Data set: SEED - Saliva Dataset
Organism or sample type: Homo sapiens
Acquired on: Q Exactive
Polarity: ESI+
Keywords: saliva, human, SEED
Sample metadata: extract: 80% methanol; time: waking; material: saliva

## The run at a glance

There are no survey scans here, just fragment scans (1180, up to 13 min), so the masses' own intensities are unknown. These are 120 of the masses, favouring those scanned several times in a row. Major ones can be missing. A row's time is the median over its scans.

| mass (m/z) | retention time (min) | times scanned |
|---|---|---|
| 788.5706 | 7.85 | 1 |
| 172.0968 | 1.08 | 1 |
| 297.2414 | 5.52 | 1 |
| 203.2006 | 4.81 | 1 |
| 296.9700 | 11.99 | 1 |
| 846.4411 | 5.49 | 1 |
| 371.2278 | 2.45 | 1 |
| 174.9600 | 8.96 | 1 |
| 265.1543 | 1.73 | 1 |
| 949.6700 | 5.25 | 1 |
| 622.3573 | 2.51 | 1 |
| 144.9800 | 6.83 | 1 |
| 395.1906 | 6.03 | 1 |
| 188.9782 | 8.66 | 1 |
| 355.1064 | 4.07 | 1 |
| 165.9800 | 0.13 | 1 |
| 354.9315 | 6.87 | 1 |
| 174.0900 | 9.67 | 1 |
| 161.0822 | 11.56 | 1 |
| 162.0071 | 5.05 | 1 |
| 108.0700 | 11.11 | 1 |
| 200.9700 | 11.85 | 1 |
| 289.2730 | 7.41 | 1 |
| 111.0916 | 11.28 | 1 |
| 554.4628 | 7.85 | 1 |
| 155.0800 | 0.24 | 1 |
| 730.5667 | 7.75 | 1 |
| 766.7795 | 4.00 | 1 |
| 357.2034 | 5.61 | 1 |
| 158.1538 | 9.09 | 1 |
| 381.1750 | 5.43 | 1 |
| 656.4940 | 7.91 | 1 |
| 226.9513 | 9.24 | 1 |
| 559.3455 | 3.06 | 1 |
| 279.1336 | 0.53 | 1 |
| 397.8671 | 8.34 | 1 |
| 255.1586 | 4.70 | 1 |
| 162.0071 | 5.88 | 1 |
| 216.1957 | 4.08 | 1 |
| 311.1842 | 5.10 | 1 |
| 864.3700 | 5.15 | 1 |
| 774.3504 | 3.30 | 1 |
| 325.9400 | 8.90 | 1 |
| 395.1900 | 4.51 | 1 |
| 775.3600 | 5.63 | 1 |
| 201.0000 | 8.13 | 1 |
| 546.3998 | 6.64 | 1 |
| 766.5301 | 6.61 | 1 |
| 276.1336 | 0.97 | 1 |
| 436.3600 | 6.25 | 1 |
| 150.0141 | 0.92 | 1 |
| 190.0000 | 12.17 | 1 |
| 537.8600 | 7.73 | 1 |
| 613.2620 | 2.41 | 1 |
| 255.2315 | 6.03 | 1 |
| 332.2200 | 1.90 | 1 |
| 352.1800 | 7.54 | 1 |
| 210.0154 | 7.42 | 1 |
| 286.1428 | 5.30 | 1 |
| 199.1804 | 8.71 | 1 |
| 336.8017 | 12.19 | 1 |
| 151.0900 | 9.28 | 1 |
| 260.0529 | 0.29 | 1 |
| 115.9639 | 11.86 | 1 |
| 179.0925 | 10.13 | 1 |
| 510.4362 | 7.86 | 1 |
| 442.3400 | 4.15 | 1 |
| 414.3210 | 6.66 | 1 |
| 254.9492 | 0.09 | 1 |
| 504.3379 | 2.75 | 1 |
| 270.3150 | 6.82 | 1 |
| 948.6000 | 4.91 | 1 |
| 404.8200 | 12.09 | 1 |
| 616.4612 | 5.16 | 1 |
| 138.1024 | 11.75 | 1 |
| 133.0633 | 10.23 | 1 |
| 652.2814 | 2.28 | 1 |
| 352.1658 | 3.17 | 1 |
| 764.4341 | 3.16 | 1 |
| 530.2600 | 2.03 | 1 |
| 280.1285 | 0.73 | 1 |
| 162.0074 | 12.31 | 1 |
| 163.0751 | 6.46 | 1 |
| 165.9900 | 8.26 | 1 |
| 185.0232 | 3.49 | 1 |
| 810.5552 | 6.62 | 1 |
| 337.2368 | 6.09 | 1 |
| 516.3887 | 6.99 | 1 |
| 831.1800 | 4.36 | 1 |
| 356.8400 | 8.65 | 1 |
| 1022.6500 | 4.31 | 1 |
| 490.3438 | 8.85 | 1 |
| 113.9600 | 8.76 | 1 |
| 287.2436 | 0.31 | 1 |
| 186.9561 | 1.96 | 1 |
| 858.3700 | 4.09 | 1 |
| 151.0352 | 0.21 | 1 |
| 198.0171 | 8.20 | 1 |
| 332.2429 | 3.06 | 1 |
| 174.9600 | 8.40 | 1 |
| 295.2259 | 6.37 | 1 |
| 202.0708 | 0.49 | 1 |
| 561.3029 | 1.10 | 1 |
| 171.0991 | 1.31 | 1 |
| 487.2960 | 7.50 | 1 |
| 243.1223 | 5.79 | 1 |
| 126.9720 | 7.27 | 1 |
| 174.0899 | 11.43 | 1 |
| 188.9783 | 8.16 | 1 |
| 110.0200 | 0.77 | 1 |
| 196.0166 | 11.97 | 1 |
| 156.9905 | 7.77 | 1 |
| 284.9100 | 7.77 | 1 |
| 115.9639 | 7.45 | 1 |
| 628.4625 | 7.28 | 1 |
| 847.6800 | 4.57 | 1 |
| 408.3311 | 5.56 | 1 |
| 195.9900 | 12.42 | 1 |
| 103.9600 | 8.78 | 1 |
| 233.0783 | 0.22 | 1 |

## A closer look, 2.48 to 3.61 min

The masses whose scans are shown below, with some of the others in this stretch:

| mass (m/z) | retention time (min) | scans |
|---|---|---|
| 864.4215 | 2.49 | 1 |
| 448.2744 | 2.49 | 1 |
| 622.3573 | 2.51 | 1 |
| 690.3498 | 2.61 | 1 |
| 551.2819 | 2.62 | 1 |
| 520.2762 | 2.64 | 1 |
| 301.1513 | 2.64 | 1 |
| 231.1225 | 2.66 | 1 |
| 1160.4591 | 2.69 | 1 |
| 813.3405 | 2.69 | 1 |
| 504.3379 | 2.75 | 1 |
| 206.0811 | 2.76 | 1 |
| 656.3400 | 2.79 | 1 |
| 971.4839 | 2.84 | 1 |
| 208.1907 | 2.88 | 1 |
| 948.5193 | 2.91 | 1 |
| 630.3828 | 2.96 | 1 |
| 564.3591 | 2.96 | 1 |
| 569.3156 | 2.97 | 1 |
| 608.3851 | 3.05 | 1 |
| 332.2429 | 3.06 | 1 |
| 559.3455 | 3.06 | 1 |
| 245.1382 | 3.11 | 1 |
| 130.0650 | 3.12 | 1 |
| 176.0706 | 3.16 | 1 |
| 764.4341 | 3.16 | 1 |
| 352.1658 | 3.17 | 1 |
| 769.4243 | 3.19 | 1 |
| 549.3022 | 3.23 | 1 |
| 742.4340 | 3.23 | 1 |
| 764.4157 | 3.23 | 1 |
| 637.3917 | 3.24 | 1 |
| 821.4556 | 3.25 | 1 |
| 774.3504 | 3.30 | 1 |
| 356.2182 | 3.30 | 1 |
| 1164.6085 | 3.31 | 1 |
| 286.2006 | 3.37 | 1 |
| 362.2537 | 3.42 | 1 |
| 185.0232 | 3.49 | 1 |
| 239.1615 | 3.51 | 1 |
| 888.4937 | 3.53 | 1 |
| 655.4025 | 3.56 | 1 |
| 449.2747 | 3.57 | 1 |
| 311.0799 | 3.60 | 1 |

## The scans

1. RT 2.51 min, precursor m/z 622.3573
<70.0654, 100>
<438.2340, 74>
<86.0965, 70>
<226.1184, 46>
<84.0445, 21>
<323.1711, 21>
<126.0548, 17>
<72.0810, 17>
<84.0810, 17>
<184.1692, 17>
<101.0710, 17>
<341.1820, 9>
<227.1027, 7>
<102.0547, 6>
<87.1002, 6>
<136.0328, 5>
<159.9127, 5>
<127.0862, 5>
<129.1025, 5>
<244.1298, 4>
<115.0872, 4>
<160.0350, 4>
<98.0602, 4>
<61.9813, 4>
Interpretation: C29H48N7O8+; most likely C29H47N7O8 as [M+H]+. No structure assigned. Confidence 0.95. Likely class: Polypeptides.
Assigned peaks: m/z 438.2340 C20H32N5O6+; m/z 341.1820 C15H25N4O5+; m/z 227.1027 C10H15N2O4+; m/z 226.1184 C10H16N3O3+; m/z 184.1692 C11H22NO+; m/z 160.0350 C4H6N3O4+; m/z 129.1025 C6H13N2O+; m/z 127.0862 C6H11N2O+; m/z 126.0548 C6H8NO2+; m/z 115.0872 C5H11N2O+; m/z 102.0547 C4H8NO2+; m/z 101.0710 C4H9N2O+; m/z 98.0602 C5H8NO+; m/z 86.0965 C5H12N+; m/z 84.0810 C5H10N+; m/z 84.0445 C4H6NO+; m/z 72.0810 C4H10N+; m/z 70.0654 C4H8N+

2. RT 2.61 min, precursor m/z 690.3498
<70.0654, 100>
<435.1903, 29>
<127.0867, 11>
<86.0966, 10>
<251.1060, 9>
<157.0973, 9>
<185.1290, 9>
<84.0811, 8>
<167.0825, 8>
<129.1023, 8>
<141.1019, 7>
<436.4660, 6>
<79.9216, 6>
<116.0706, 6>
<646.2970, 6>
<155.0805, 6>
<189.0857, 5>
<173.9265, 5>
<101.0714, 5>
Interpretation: By mass alone: 157.0973 C7H13N2O2+, 129.1023 C6H13N2O+, 127.0867 C6H11N2O+, 116.0706 C5H10NO2+, 101.0714 C4H9N2O+, 86.0966 C5H12N+, 84.0811 C5H10N+, 70.0654 C4H8N+. Possible markers: 70.0654 (proline immonium).

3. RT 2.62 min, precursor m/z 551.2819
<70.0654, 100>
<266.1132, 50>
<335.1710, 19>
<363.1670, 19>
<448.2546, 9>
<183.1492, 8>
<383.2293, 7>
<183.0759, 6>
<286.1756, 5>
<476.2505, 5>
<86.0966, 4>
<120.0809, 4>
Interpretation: C25H39N6O8+; most likely C25H38N6O8 as [M+H]+. No structure assigned. Confidence 0.99. Likely class: Polypeptides.
Assigned peaks: m/z 476.2505 C23H34N5O6+; m/z 448.2546 C22H34N5O5+; m/z 383.2293 C18H31N4O5+; m/z 363.1670 C17H23N4O5+; m/z 286.1756 C13H24N3O4+; m/z 266.1132 C12H16N3O4+; m/z 183.1492 C10H19N2O+; m/z 183.0759 C8H11N2O3+; m/z 120.0809 C8H10N+; m/z 86.0966 C5H12N+; m/z 70.0654 C4H8N+

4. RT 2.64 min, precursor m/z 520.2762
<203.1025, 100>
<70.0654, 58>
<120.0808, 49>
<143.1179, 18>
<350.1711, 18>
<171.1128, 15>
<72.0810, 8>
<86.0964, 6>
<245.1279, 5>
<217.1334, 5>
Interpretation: C25H38N5O7+; most likely C25H37N5O7 as [M+H]+. No structure assigned. Confidence 1.00. Likely class: Polypeptides.
Assigned peaks: m/z 350.1711 C17H24N3O5+; m/z 245.1279 C14H17N2O2+; m/z 217.1334 C13H17N2O+; m/z 203.1025 C8H15N2O4+; m/z 171.1128 C8H15N2O2+; m/z 143.1179 C7H15N2O+; m/z 120.0808 C8H10N+; m/z 86.0964 C5H12N+; m/z 72.0810 C4H10N+; m/z 70.0654 C4H8N+
Chance of each structure for C25H37N5O7 [M+H]+: 0.14 CC(N)C(=O)NC(C(=O)NC(Cc1ccccc1)C(=O)N1CCCC1C(=O)NC(CO)C(=O)O)C(C)C (in silico); 0.86 none of these

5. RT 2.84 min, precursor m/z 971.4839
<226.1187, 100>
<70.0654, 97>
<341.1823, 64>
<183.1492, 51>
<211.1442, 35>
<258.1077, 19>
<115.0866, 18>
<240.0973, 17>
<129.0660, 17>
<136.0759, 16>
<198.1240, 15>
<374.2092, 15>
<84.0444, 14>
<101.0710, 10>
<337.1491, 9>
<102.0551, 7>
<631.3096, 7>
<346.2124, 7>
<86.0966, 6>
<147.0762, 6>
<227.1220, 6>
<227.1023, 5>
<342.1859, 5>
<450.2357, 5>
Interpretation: By mass alone: 147.0762 C5H11N2O3+, 136.0759 C8H10NO+, 129.0660 C5H9N2O2+, 115.0866 C5H11N2O+, 102.0551 C4H8NO2+, 101.0710 C4H9N2O+, 86.0966 C5H12N+, 84.0444 C4H6NO+, 70.0654 C4H8N+. Possible markers: 136.0759 (tyrosine immonium), 70.0654 (proline immonium).

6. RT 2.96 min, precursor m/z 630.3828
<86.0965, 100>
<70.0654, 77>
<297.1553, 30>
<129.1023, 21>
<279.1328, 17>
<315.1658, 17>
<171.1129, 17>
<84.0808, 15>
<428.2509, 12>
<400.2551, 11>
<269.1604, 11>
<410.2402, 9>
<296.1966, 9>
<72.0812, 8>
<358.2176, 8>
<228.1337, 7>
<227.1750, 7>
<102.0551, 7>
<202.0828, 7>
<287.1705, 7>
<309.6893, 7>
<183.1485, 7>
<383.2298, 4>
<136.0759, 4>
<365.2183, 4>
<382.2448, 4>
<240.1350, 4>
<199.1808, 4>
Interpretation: By mass alone: 171.1129 C8H15N2O2+, 129.1023 C6H13N2O+, 102.0551 C4H8NO2+, 86.0965 C5H12N+, 84.0808 C5H10N+, 72.0812 C4H10N+, 70.0654 C4H8N+. Possible markers: 84.0808 (lysine or pipecolate immonium), 70.0654 (proline immonium).

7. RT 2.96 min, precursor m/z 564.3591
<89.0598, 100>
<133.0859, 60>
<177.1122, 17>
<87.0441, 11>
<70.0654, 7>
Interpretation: The ion is C24H54NO13+. Confidence 1.00. Likely class: Organooxygen compounds.
Assigned peaks: m/z 177.1122 C8H17O4+; m/z 133.0859 C6H13O3+; m/z 89.0598 C4H9O2+; m/z 87.0441 C4H7O2+

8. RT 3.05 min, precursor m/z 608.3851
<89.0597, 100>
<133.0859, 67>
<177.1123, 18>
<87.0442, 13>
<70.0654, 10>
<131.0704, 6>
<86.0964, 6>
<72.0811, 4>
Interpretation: The ion is C26H58NO14+. Confidence 0.99. Likely class: Organooxygen compounds.
Assigned peaks: m/z 177.1123 C8H17O4+; m/z 133.0859 C6H13O3+; m/z 131.0704 C6H11O3+; m/z 89.0597 C4H9O2+; m/z 87.0442 C4H7O2+

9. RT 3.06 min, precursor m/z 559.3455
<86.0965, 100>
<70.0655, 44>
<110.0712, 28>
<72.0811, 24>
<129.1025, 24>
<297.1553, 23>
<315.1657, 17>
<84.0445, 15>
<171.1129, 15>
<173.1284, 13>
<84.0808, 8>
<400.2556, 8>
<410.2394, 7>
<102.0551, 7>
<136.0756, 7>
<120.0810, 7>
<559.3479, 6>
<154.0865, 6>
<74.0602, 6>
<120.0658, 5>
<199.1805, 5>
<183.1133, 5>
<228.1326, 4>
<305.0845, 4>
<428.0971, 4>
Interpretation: C25H47N6O8+; most likely C25H46N6O8 as [M+H]+. No structure assigned. Confidence 0.88.
Assigned peaks: m/z 559.3479 C25H47N6O8+ precursor; m/z 410.2394 C19H32N5O5+; m/z 400.2556 C18H34N5O5+; m/z 315.1657 C13H23N4O5+; m/z 305.0845 C8H13N6O7+; m/z 199.1805 C11H23N2O+; m/z 183.1133 C9H15N2O2+; m/z 173.1284 C8H17N2O2+; m/z 171.1129 C8H15N2O2+; m/z 154.0865 C8H12NO2+; m/z 136.0756 C8H10NO+; m/z 129.1025 C6H13N2O+; m/z 120.0810 C8H10N+; m/z 120.0658 C4H10NO3+; m/z 110.0712 C5H8N3+; m/z 102.0551 C4H8NO2+; m/z 86.0965 C5H12N+; m/z 84.0808 C5H10N+; m/z 84.0445 C4H6NO+; m/z 74.0602 C3H8NO+; m/z 72.0811 C4H10N+; m/z 70.0655 C4H8N+

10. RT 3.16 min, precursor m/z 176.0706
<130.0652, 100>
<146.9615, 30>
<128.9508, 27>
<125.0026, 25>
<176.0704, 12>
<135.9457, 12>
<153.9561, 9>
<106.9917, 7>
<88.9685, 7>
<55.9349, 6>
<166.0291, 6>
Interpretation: C10H9NO2, seen as [M+H]+; assigned to Indole-3-acetic acid, O=C(O)Cc1c[nH]c2ccccc12. Confidence 0.90. Likely class: Indoles and derivatives.
Assigned peaks: m/z 176.0704 C10H10NO2+ precursor; m/z 130.0652 C9H8N+ indolylmethyl (quinolinium)
Chance of each structure for C10H9NO2 [M+H]+: 0.90 Indole-3-acetic acid, O=C(O)Cc1c[nH]c2ccccc12; 0.10 none of these

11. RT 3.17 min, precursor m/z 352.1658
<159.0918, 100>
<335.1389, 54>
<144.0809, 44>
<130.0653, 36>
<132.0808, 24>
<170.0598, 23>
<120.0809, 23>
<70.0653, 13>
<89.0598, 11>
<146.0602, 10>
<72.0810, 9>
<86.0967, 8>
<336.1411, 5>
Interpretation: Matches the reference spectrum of Trp-Phe. Formula C20H21N3O3, ion [M+H]+, structure NC(Cc1c[nH]c2ccccc12)C(=O)NC(Cc1ccccc1)C(=O)O. Class: Organic acids and derivatives > Carboxylic acids and derivatives.
Assigned peaks: m/z 335.1389 C20H19N2O3+; m/z 170.0598 C11H8NO+; m/z 159.0918 C10H11N2+ tryptophan immonium; m/z 146.0602 C9H8NO+; m/z 144.0809 C10H10N+; m/z 132.0808 C9H10N+ (piece *Cc1c[nH]c2ccccc12); m/z 130.0653 C9H8N+ indolylmethyl (quinolinium); m/z 120.0809 C8H10N+ phenylalanine immonium

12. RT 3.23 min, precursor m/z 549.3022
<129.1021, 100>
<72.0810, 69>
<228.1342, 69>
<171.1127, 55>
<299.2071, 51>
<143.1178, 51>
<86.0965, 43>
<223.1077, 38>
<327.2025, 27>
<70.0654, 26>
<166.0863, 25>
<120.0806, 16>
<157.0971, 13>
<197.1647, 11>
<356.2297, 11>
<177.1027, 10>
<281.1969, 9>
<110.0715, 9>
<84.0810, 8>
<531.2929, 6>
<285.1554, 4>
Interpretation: C26H41N6O7+; most likely C26H40N6O7 as [M+H]+. No structure assigned. Confidence 1.00. Likely class: Polypeptides.
Assigned peaks: m/z 531.2929 C26H39N6O6+; m/z 356.2297 C16H30N5O4+; m/z 327.2025 C15H27N4O4+; m/z 299.2071 C14H27N4O3+; m/z 285.1554 C12H21N4O4+; m/z 228.1342 C10H18N3O3+; m/z 223.1077 C11H15N2O3+; m/z 197.1647 C11H21N2O+; m/z 177.1027 C10H13N2O+; m/z 171.1127 C8H15N2O2+; m/z 166.0863 C9H12NO2+; m/z 157.0971 C7H13N2O2+; m/z 143.1178 C7H15N2O+; m/z 129.1021 C6H13N2O+; m/z 120.0806 C8H10N+; m/z 110.0715 C5H8N3+; m/z 86.0965 C5H12N+; m/z 84.0810 C5H10N+; m/z 72.0810 C4H10N+; m/z 70.0654 C4H8N+
Chance of each structure for C26H40N6O7 [M+H]+: 0.18 CC(C)CC(NC(=O)CN)C(=O)NCC(=O)NC(C(=O)NCC(=O)NC(Cc1ccccc1)C(=O)O)C(C)C (in silico); 0.82 none of these

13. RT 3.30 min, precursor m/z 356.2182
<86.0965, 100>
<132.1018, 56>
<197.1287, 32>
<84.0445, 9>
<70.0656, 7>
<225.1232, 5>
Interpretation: The ion is C17H30N3O5+. Confidence 1.00.
Assigned peaks: m/z 225.1232 C11H17N2O3+; m/z 197.1287 C10H17N2O2+; m/z 132.1018 C6H14NO2+; m/z 86.0965 C5H12N+; m/z 84.0445 C4H6NO+; m/z 70.0656 C4H8N+

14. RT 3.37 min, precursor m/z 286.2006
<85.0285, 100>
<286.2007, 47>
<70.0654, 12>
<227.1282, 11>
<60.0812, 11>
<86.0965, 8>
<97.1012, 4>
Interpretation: CAR 8:1, C15H27NO4, [M+H]+; acylcarnitine by its class-specific fragments.
Assigned peaks: m/z 286.2007 C15H28NO4+ precursor; m/z 227.1282 C12H19O4+; m/z 97.1012 C7H13+; m/z 86.0965 C5H12N+; m/z 85.0285 C4H5O2+; m/z 70.0654 C4H8N+; m/z 60.0812 C3H10N+

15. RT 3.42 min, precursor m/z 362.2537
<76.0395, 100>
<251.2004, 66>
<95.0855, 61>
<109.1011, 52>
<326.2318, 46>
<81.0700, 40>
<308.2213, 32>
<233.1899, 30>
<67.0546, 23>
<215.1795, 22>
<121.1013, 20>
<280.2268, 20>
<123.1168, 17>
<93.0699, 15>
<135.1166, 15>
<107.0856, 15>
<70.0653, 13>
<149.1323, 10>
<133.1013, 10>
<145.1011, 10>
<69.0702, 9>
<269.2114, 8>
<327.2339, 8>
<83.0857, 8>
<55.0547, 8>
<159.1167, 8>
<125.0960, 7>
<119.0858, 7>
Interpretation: C18H36NO6+; most likely C18H35NO6 as [M+H]+. No structure assigned. Confidence 0.99. Likely class: Carboxylic acids and derivatives.
Assigned peaks: m/z 326.2318 C18H32NO4+; m/z 308.2213 C18H30NO3+; m/z 280.2268 C17H30NO2+; m/z 269.2114 C16H29O3+; m/z 251.2004 C16H27O2+; m/z 233.1899 C16H25O+; m/z 215.1795 C16H23+; m/z 159.1167 C12H15+; m/z 149.1323 C11H17+; m/z 145.1011 C11H13+; m/z 135.1166 C10H15+; m/z 133.1013 C10H13+; m/z 125.0960 C8H13O+; m/z 123.1168 C9H15+; m/z 121.1013 C9H13+; m/z 119.0858 C9H11+; m/z 109.1011 C8H13+; m/z 107.0856 C8H11+; m/z 95.0855 C7H11+; m/z 93.0699 C7H9+; m/z 83.0857 C6H11+; m/z 81.0700 C6H9+; m/z 76.0395 C2H6NO2+; m/z 70.0653 C4H8N+; m/z 69.0702 C5H9+; m/z 67.0546 C5H7+; m/z 55.0547 C4H7+
Chance of each structure for C18H35NO6 [M+H]+: 0.16 O=C(O)CNC(=O)CCCCCCCC(O)C(O)CCCCCCO (in silico); 0.84 none of these

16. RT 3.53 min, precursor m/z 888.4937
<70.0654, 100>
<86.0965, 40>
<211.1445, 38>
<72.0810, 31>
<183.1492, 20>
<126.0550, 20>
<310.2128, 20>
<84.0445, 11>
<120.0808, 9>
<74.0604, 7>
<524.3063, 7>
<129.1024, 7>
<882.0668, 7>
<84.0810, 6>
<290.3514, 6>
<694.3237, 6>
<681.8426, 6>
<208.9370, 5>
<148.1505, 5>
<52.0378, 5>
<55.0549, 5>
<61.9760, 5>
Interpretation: By mass alone: 129.1024 C6H13N2O+, 126.0550 C6H8NO2+, 120.0808 C8H10N+, 86.0965 C5H12N+, 84.0810 C5H10N+, 84.0445 C4H6NO+, 74.0604 C3H8NO+, 72.0810 C4H10N+, 70.0654 C4H8N+. Possible markers: 86.0965 (leucine or isoleucine immonium), 70.0654 (proline immonium).

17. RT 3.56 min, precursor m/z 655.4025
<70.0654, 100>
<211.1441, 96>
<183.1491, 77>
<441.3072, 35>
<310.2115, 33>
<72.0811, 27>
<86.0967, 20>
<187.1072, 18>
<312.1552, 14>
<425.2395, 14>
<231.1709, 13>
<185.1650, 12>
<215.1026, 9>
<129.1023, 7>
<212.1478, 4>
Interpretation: C31H55N6O9+; most likely C31H54N6O9 as [M+H]+. No structure assigned. Confidence 0.99.
Assigned peaks: m/z 425.2395 C20H33N4O6+; m/z 312.1552 C14H22N3O5+; m/z 310.2115 C16H28N3O3+; m/z 231.1709 C11H23N2O3+; m/z 215.1026 C9H15N2O4+; m/z 211.1441 C11H19N2O2+; m/z 187.1072 C8H15N2O3+; m/z 185.1650 C10H21N2O+; m/z 183.1491 C10H19N2O+; m/z 129.1023 C6H13N2O+; m/z 86.0967 C5H12N+; m/z 72.0811 C4H10N+; m/z 70.0654 C4H8N+

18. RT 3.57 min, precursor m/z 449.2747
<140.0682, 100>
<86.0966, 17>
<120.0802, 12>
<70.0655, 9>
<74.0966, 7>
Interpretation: The ion is C23H37N4O5+. A better scan would help confirm this.

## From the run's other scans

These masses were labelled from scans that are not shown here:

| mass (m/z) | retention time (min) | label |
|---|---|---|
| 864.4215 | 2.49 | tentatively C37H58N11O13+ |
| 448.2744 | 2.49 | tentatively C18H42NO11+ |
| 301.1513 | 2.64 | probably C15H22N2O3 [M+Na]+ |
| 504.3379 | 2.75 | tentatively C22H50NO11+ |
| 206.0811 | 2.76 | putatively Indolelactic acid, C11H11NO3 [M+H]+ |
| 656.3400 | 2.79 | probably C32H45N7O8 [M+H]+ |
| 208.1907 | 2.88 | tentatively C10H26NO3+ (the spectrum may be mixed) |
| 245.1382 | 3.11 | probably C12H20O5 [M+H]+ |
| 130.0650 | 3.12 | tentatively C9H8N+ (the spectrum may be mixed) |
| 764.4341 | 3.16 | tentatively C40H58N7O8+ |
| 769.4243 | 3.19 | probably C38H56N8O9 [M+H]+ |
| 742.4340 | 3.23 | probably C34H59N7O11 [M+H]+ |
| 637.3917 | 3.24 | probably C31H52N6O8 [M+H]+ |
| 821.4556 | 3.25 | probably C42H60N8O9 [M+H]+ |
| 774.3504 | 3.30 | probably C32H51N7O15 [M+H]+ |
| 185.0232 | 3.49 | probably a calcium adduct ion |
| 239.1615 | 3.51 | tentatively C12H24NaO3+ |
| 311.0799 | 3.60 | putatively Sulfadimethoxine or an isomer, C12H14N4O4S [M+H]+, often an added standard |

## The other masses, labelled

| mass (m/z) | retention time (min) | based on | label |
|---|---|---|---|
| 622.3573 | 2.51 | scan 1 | probably C29H47N7O8 [M+H]+ |
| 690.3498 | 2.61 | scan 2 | unassigned |
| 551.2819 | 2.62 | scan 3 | probably C25H38N6O8 [M+H]+ |
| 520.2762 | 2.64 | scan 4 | probably C25H37N5O7 [M+H]+ |
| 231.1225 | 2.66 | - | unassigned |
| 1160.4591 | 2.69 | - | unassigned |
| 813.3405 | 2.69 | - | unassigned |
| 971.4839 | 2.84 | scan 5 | unassigned |
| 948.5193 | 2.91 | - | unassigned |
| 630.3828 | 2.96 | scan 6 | unassigned |
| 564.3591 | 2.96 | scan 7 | C24H54NO13+ |
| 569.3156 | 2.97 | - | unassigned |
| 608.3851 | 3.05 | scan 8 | C26H58NO14+ |
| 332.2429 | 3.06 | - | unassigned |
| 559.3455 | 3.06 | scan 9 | probably C25H46N6O8 [M+H]+ |
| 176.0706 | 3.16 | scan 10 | Indole-3-acetic acid, C10H9NO2 [M+H]+ |
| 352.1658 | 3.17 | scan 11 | putatively Trp-Phe, C20H21N3O3 [M+H]+ |
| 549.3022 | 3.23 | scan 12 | probably C26H40N6O7 [M+H]+ |
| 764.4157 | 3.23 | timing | probably [M+Na]+ of the molecule that gives 742.4340 (C34H59N7O11) |
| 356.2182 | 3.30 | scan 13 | C17H30N3O5+ |
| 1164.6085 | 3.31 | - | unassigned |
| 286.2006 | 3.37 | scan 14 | CAR 8:1, C15H27NO4 [M+H]+ |
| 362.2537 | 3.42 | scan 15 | probably C18H35NO6 [M+H]+ |
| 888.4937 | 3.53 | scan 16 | unassigned |
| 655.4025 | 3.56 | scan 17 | probably C31H54N6O9 [M+H]+ |
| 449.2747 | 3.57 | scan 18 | probably C23H37N4O5+ |

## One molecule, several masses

- At 3.23 min, 2 masses probably come from one molecule, C34H59N7O11: 742.4340 [M+H]+ and 764.4157 [M+Na]+.